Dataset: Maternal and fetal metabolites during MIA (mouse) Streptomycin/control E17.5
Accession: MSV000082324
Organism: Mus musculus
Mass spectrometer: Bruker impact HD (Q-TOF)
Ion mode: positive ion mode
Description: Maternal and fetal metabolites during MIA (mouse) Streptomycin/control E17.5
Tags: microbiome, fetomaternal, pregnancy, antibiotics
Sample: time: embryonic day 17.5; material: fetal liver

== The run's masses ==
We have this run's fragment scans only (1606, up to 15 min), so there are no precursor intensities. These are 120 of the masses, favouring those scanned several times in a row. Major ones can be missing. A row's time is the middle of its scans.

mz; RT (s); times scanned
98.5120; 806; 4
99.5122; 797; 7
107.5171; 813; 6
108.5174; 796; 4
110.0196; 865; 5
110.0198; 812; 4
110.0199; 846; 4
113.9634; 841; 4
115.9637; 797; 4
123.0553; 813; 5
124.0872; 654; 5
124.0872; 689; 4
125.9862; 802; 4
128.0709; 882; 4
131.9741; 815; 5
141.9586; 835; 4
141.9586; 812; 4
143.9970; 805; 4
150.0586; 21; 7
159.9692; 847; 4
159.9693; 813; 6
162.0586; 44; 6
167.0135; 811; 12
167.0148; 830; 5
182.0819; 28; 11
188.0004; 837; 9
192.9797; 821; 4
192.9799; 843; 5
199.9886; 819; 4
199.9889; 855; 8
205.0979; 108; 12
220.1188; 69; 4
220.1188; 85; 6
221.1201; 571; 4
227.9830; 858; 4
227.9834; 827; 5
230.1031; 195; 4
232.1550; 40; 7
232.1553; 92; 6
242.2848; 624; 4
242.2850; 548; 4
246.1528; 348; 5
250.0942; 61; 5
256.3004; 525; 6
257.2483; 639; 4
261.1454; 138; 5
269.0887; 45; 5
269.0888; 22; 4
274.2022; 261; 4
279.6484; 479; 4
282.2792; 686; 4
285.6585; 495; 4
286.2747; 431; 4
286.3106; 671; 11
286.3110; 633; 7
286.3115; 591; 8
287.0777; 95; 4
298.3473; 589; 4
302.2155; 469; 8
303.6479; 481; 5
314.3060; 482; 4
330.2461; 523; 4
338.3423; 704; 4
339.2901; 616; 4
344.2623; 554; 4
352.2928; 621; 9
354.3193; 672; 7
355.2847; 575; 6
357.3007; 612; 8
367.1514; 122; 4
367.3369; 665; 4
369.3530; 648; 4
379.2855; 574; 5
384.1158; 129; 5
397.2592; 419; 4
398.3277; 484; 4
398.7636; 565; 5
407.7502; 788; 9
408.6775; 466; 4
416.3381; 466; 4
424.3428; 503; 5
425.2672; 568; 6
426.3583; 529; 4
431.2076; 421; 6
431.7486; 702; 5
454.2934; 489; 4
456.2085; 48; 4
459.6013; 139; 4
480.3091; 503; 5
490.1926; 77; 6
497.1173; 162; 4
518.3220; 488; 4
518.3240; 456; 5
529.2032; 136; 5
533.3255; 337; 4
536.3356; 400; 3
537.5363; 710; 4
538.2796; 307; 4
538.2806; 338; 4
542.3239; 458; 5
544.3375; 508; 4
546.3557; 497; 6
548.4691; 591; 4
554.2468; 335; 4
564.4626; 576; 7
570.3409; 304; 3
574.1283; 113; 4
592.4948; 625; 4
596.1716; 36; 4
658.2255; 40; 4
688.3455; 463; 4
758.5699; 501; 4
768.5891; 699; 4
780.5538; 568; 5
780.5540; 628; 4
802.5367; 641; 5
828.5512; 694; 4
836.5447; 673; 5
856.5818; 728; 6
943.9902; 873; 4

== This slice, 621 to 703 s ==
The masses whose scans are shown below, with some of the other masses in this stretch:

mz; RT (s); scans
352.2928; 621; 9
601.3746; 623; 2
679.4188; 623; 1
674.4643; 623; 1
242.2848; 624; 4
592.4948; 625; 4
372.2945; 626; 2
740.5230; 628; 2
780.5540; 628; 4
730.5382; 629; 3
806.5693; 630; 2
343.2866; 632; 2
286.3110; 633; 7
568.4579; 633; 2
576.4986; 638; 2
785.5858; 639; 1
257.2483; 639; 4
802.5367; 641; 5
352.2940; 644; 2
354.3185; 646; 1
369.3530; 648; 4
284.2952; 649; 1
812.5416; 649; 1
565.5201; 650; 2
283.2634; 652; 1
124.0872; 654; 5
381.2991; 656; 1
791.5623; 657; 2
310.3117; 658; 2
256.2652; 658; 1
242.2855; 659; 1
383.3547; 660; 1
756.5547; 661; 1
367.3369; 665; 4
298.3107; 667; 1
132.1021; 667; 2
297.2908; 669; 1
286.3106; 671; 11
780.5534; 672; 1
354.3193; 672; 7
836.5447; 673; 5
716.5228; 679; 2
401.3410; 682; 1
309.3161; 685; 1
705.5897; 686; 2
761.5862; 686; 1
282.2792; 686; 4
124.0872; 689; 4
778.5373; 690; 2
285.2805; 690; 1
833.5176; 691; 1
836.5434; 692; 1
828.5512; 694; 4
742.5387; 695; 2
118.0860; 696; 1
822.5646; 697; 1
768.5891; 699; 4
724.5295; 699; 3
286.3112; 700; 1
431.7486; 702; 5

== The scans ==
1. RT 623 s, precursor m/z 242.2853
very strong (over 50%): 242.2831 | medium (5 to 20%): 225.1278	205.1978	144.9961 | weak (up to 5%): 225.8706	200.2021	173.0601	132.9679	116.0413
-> Best ion formula, uncertain: C16H36N+.

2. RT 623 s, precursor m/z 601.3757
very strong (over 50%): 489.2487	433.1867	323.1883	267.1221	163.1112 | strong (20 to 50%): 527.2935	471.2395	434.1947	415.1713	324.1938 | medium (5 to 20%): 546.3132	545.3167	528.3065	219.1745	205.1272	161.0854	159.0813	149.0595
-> Best ion formula, uncertain: C35H53O8+.
Ranked candidates for C35H52O8 [M+H]+: CC(C)(C)c1cc(CCC(=O)OCC(CO)(CO)COC(=O)CCc2cc(C(C)(C)C)c(O)c(C(C)(C)C)c2)ccc1O (in silico): 0.13 | none of these: 0.87
Assigned peaks: 489.2487: C27H37O8+ (C8H16 lost) | 471.2395: C27H35O7+ (C8H18O lost) | 433.1867: C23H29O8+ (C12H24 lost) | 415.1713: C23H27O7+ (C12H26O lost) | 267.1221: C14H19O5+ | 219.1745: C15H23O+ | 163.1112: C11H15O+ | 159.0813: C11H11O+ | 149.0595: C9H9O2+

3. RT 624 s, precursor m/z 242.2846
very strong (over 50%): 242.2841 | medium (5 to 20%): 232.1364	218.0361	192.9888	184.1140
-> Ion formula C16H36N+; adduct and structure open.

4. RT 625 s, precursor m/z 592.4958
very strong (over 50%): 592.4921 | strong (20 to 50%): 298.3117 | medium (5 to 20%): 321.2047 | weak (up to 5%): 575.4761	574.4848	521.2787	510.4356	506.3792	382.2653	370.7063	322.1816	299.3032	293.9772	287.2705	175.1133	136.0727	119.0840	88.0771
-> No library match. Formula: undetermined. Precursor loses H2O to 574.4848.

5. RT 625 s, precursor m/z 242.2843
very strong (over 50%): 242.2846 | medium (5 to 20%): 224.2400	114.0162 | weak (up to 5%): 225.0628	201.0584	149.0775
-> Ion formula C16H36N+; adduct and structure open.

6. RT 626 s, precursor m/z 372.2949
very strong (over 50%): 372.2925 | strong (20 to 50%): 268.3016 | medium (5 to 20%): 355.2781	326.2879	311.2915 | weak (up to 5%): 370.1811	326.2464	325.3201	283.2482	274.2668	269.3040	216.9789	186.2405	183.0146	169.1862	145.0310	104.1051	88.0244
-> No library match. Tentative formulas, best first: C21H42NO2S+, score 0.45. Precursor loses CH2O2 to 326.2879.

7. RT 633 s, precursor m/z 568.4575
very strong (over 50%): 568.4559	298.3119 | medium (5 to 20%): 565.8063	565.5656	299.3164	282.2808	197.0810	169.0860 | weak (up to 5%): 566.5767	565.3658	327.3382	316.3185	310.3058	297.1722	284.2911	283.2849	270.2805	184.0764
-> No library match. Tentative formulas, best first: C33H62NO6+, score 0.40.

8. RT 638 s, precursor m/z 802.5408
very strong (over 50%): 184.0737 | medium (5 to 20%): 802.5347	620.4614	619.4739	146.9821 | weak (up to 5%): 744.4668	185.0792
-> Ion formula C44H78NNaO8P+; adduct and structure open. Class: Glycerophospholipids.
Assigned peaks: 802.5347: C44H78NNaO8P+ precursor | 146.9821: C2H5NaO4P+

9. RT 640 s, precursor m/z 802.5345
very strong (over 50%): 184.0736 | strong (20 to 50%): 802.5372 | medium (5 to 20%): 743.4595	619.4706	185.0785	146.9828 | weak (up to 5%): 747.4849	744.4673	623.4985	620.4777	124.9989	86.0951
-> Ion formula C44H78NNaO8P+; adduct and structure open. Class: Glycerophospholipids.
Assigned peaks: 802.5372: C44H78NNaO8P+ precursor | 743.4595: C41H69NaO8P+ (C3H9N lost)

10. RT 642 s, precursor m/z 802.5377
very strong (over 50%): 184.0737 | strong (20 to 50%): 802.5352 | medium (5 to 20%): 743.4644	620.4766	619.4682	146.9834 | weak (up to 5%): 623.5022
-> Ion formula C44H78NNaO8P+; adduct and structure open. Class: Glycerophospholipids.
Assigned peaks: 802.5352: C44H78NNaO8P+ precursor | 743.4644: C41H69NaO8P+ (C3H9N lost) | 146.9834: C4H4O4P+

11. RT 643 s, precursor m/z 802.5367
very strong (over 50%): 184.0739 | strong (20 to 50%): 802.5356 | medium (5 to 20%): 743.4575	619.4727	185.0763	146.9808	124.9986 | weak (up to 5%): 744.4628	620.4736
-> Ion formula C44H78NNaO8P+; adduct and structure open. Class: Glycerophospholipids.
Assigned peaks: 802.5356: C44H78NNaO8P+ precursor | 743.4575: C41H69NaO8P+ (C3H9N lost) | 620.4736: C35H68NNaO4P+ (C9H10O4 lost) | 146.9808: C2H5NaO4P+

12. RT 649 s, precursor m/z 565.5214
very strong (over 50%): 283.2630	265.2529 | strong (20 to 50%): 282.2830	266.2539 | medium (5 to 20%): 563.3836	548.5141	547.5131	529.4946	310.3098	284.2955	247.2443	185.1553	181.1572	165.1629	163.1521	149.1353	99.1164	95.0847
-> Ion formula C36H69O4+; adduct and structure open. Class: Fatty Acyls.
Assigned peaks: 529.4946: C36H65O2+ (2 H2O lost) | 283.2630: C18H35O2+ | 265.2529: C18H33O+ | 181.1572: C12H21O+ | 165.1629: C12H21+ | 99.1164: C7H15+ | 95.0847: C7H11+

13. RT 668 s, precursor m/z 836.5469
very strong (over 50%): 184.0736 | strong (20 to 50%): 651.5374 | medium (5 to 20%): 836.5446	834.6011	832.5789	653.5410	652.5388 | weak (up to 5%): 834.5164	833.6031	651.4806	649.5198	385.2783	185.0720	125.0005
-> phosphatidylserine; PS 40:6; C46H78NO10P; [M+H]+.

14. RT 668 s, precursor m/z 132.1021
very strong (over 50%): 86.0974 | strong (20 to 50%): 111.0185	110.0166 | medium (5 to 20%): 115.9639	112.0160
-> Ion C6H14NO2+, likely [M+H]+ of C6H13NO2; structure open. Class: Carboxylic acids and derivatives.
Ranked candidates for C6H13NO2 [M+H]+: Isoleucine, CCC(C)C(N)C(=O)O: 0.27 | Leucine, CC(C)CC(N)C(=O)O: 0.05 | none of these: 0.68
Assigned peaks: 86.0974: C5H12N+ (CH2O2 lost)

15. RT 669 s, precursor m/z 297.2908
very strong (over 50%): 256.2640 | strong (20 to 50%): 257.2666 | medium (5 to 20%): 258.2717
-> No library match. Tentative formulas, best first: C18H37N2O+, score 0.46.

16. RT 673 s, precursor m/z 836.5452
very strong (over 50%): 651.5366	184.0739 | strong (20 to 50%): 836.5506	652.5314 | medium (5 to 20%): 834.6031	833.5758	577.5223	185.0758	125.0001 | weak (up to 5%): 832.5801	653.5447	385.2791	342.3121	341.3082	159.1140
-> Level 3: PS 40:6 | C46H78NO10P | [M+H]+. Only the total of carbons and double bonds is known.

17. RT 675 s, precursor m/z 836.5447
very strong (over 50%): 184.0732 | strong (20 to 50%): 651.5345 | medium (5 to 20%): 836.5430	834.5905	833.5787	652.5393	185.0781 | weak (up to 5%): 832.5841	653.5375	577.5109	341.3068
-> [M+H]+ of PS 40:6, C46H78NO10P (rule-based lipid annotation).
Assigned peaks: 836.5430: C46H79NO10P+ precursor | 341.3068: C21H41O3+

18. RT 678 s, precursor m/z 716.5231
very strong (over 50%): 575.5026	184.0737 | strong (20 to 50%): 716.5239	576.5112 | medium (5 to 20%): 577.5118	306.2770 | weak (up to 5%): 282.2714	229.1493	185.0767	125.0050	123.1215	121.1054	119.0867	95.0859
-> Ion formula C39H75NO8P+; adduct and structure open. Class: Glycerophospholipids.
Assigned peaks: 716.5239: C39H75NO8P+ precursor | 576.5112: C33H71NO4P+ (C6H4O4 lost) | 575.5026: C37H67O4+ (C2H8NO4P lost) | 306.2770: C20H36NO+ | 184.0737: C5H15NO4P+ | 95.0859: C7H11+

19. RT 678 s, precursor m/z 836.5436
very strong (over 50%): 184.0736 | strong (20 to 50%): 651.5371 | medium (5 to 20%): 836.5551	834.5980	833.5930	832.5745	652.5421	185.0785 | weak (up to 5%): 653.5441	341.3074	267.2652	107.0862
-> Lipid: PS 40:6 (C46H78NO10P, [M+H]+).

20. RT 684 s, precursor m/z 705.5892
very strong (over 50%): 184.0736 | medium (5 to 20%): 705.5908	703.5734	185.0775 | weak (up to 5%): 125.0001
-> Ion formula C39H82N2O6P+; adduct and structure open. Class: Sphingolipids.
Assigned peaks: 705.5908: C39H82N2O6P+ precursor | 184.0736: C5H15NO4P+ | 125.0001: C2H6O4P+

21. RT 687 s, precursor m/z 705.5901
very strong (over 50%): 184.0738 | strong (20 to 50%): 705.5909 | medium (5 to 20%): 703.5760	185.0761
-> SM 34:0;O2, C39H81N2O6P, [M+H]+; sphingomyelin by its class-specific fragments. Only the total of carbons and double bonds is known.
Assigned peaks: 705.5909: C39H82N2O6P+ precursor | 184.0738: C5H15NO4P+

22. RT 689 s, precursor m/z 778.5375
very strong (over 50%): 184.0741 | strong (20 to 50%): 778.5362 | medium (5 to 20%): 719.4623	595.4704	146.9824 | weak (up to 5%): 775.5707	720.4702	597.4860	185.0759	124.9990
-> Lipid PC 36:6 (C44H76NO8P, [M+H]+); chains and positions are not fixed.
Assigned peaks: 778.5362: C44H77NO8P+ precursor | 719.4623: C41H68O8P+ (C3H9N lost)

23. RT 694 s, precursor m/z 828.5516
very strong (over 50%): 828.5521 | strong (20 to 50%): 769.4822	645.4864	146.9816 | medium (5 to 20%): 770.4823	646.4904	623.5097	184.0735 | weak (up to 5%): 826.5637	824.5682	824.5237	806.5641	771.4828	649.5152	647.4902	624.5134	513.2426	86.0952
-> Ion formula C46H80NNaO8P+; adduct and structure open. Class: Glycerophospholipids.
Assigned peaks: 828.5521: C46H80NNaO8P+ precursor | 769.4822: C43H71NaO8P+ (C3H9N lost) | 146.9816: C2H5NaO4P+ | 86.0952: C5H12N+

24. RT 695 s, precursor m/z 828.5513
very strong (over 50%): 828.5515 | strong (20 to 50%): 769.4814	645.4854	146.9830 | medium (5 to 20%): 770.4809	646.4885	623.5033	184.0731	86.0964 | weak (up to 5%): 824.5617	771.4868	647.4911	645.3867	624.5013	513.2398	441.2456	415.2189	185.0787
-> Ion formula C46H80NNaO8P+; adduct and structure open. Class: Glycerophospholipids.
Assigned peaks: 828.5515: C46H80NNaO8P+ precursor | 769.4814: C43H71NaO8P+ (C3H9N lost) | 513.2398: C27H39NaO6P+ | 86.0964: C5H12N+

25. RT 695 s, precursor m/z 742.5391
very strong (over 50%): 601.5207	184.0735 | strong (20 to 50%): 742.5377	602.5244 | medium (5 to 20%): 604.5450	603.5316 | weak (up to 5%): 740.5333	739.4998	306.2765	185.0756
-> Ion formula C41H77NO8P+; adduct and structure open. Class: Glycerophospholipids.
Assigned peaks: 742.5377: C41H77NO8P+ precursor | 603.5316: C39H71O4+ (C2H6NO4P lost) | 601.5207: C39H69O4+ (C2H8NO4P lost) | 184.0735: C5H15NO4P+

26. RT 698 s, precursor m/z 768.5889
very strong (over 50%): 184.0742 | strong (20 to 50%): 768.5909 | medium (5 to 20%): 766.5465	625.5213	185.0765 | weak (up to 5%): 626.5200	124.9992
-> Lipid PC O-36:4 (C44H82NO7P, [M+H]+); chains and positions are not fixed.

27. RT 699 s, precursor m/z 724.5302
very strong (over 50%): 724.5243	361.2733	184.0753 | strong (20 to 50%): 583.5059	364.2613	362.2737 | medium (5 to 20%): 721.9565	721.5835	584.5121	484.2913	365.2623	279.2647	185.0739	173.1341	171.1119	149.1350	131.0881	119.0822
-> Ion formula C41H75NO7P+; adduct and structure open. Class: Glycerophospholipids.
Assigned peaks: 724.5243: C41H75NO7P+ precursor | 583.5059: C39H67O3+ (C2H8NO4P lost) | 361.2733: C23H37O3+ | 184.0753: C12H10NO+

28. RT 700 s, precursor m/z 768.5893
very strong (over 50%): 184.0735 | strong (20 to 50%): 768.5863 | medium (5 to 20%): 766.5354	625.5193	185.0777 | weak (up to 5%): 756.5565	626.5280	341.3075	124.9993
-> Level 3: PC O-36:4 | C44H82NO7P | [M+H]+.
Assigned peaks: 768.5863: C44H83NO7P+ precursor | 626.5280: C37H73NO4P+ (C7H10O3 lost) | 184.0735: C5H15NO4P+

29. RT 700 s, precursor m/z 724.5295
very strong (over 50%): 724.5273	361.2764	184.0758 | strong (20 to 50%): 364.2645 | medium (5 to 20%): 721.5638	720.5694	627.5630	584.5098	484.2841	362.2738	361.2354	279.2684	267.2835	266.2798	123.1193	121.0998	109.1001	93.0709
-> Ion formula C41H75NO7P+; adduct and structure open. Class: Glycerophospholipids.
Assigned peaks: 724.5273: C41H75NO7P+ precursor | 484.2841: C25H43NO6P+ | 364.2645: C25H34NO+ | 361.2354: C22H33O4+ | 279.2684: C19H35O+ | 184.0758: C12H10NO+ | 121.0998: C9H13+ | 109.1001: C8H13+ | 93.0709: C7H9+

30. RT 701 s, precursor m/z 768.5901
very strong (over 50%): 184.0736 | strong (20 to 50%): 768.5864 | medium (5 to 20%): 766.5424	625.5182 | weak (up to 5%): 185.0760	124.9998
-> Lipid: PC O-36:4 (C44H82NO7P, [M+H]+). Sum composition; the individual chains are not resolved.
Assigned peaks: 768.5864: C44H83NO7P+ precursor | 184.0736: C5H15NO4P+ | 124.9998: C2H6O4P+

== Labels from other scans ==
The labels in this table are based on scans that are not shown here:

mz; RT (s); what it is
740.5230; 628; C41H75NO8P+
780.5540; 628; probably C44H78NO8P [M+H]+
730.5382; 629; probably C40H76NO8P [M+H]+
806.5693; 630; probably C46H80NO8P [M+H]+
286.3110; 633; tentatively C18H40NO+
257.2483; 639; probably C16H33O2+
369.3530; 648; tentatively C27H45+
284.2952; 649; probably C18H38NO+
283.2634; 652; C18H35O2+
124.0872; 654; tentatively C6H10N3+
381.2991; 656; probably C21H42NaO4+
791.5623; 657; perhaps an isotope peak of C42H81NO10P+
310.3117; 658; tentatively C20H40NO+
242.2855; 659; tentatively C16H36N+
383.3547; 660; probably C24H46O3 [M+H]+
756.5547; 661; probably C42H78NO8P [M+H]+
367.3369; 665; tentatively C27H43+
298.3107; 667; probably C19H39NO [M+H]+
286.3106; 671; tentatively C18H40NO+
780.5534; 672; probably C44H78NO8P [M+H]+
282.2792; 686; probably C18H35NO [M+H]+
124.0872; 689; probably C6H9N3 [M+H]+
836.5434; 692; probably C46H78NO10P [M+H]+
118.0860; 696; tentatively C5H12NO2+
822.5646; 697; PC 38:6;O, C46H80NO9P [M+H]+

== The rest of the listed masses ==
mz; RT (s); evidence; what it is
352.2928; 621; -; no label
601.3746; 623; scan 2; tentatively C35H53O8+
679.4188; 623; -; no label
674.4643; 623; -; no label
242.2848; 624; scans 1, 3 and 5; tentatively C16H36N+
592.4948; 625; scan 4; no label
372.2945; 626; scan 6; no label
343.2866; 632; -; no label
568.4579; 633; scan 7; no label
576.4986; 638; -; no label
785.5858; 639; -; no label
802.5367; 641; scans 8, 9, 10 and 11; C44H78NNaO8P+
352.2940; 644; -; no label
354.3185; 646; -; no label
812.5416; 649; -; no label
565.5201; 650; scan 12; C36H69O4+
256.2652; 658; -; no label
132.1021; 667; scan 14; probably C6H13NO2 [M+H]+
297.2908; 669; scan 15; no label
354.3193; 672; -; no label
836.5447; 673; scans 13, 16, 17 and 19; PS 40:6, C46H78NO10P [M+H]+
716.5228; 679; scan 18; C39H75NO8P+
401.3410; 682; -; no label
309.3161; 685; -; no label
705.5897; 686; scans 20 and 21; SM 34:0;O2, C39H81N2O6P [M+H]+
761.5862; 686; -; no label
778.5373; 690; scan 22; PC 36:6, C44H76NO8P [M+H]+
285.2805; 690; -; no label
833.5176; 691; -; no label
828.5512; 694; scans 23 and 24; C46H80NNaO8P+
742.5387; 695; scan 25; C41H77NO8P+
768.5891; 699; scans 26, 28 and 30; PC O-36:4, C44H82NO7P [M+H]+
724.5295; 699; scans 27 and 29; C41H75NO7P+
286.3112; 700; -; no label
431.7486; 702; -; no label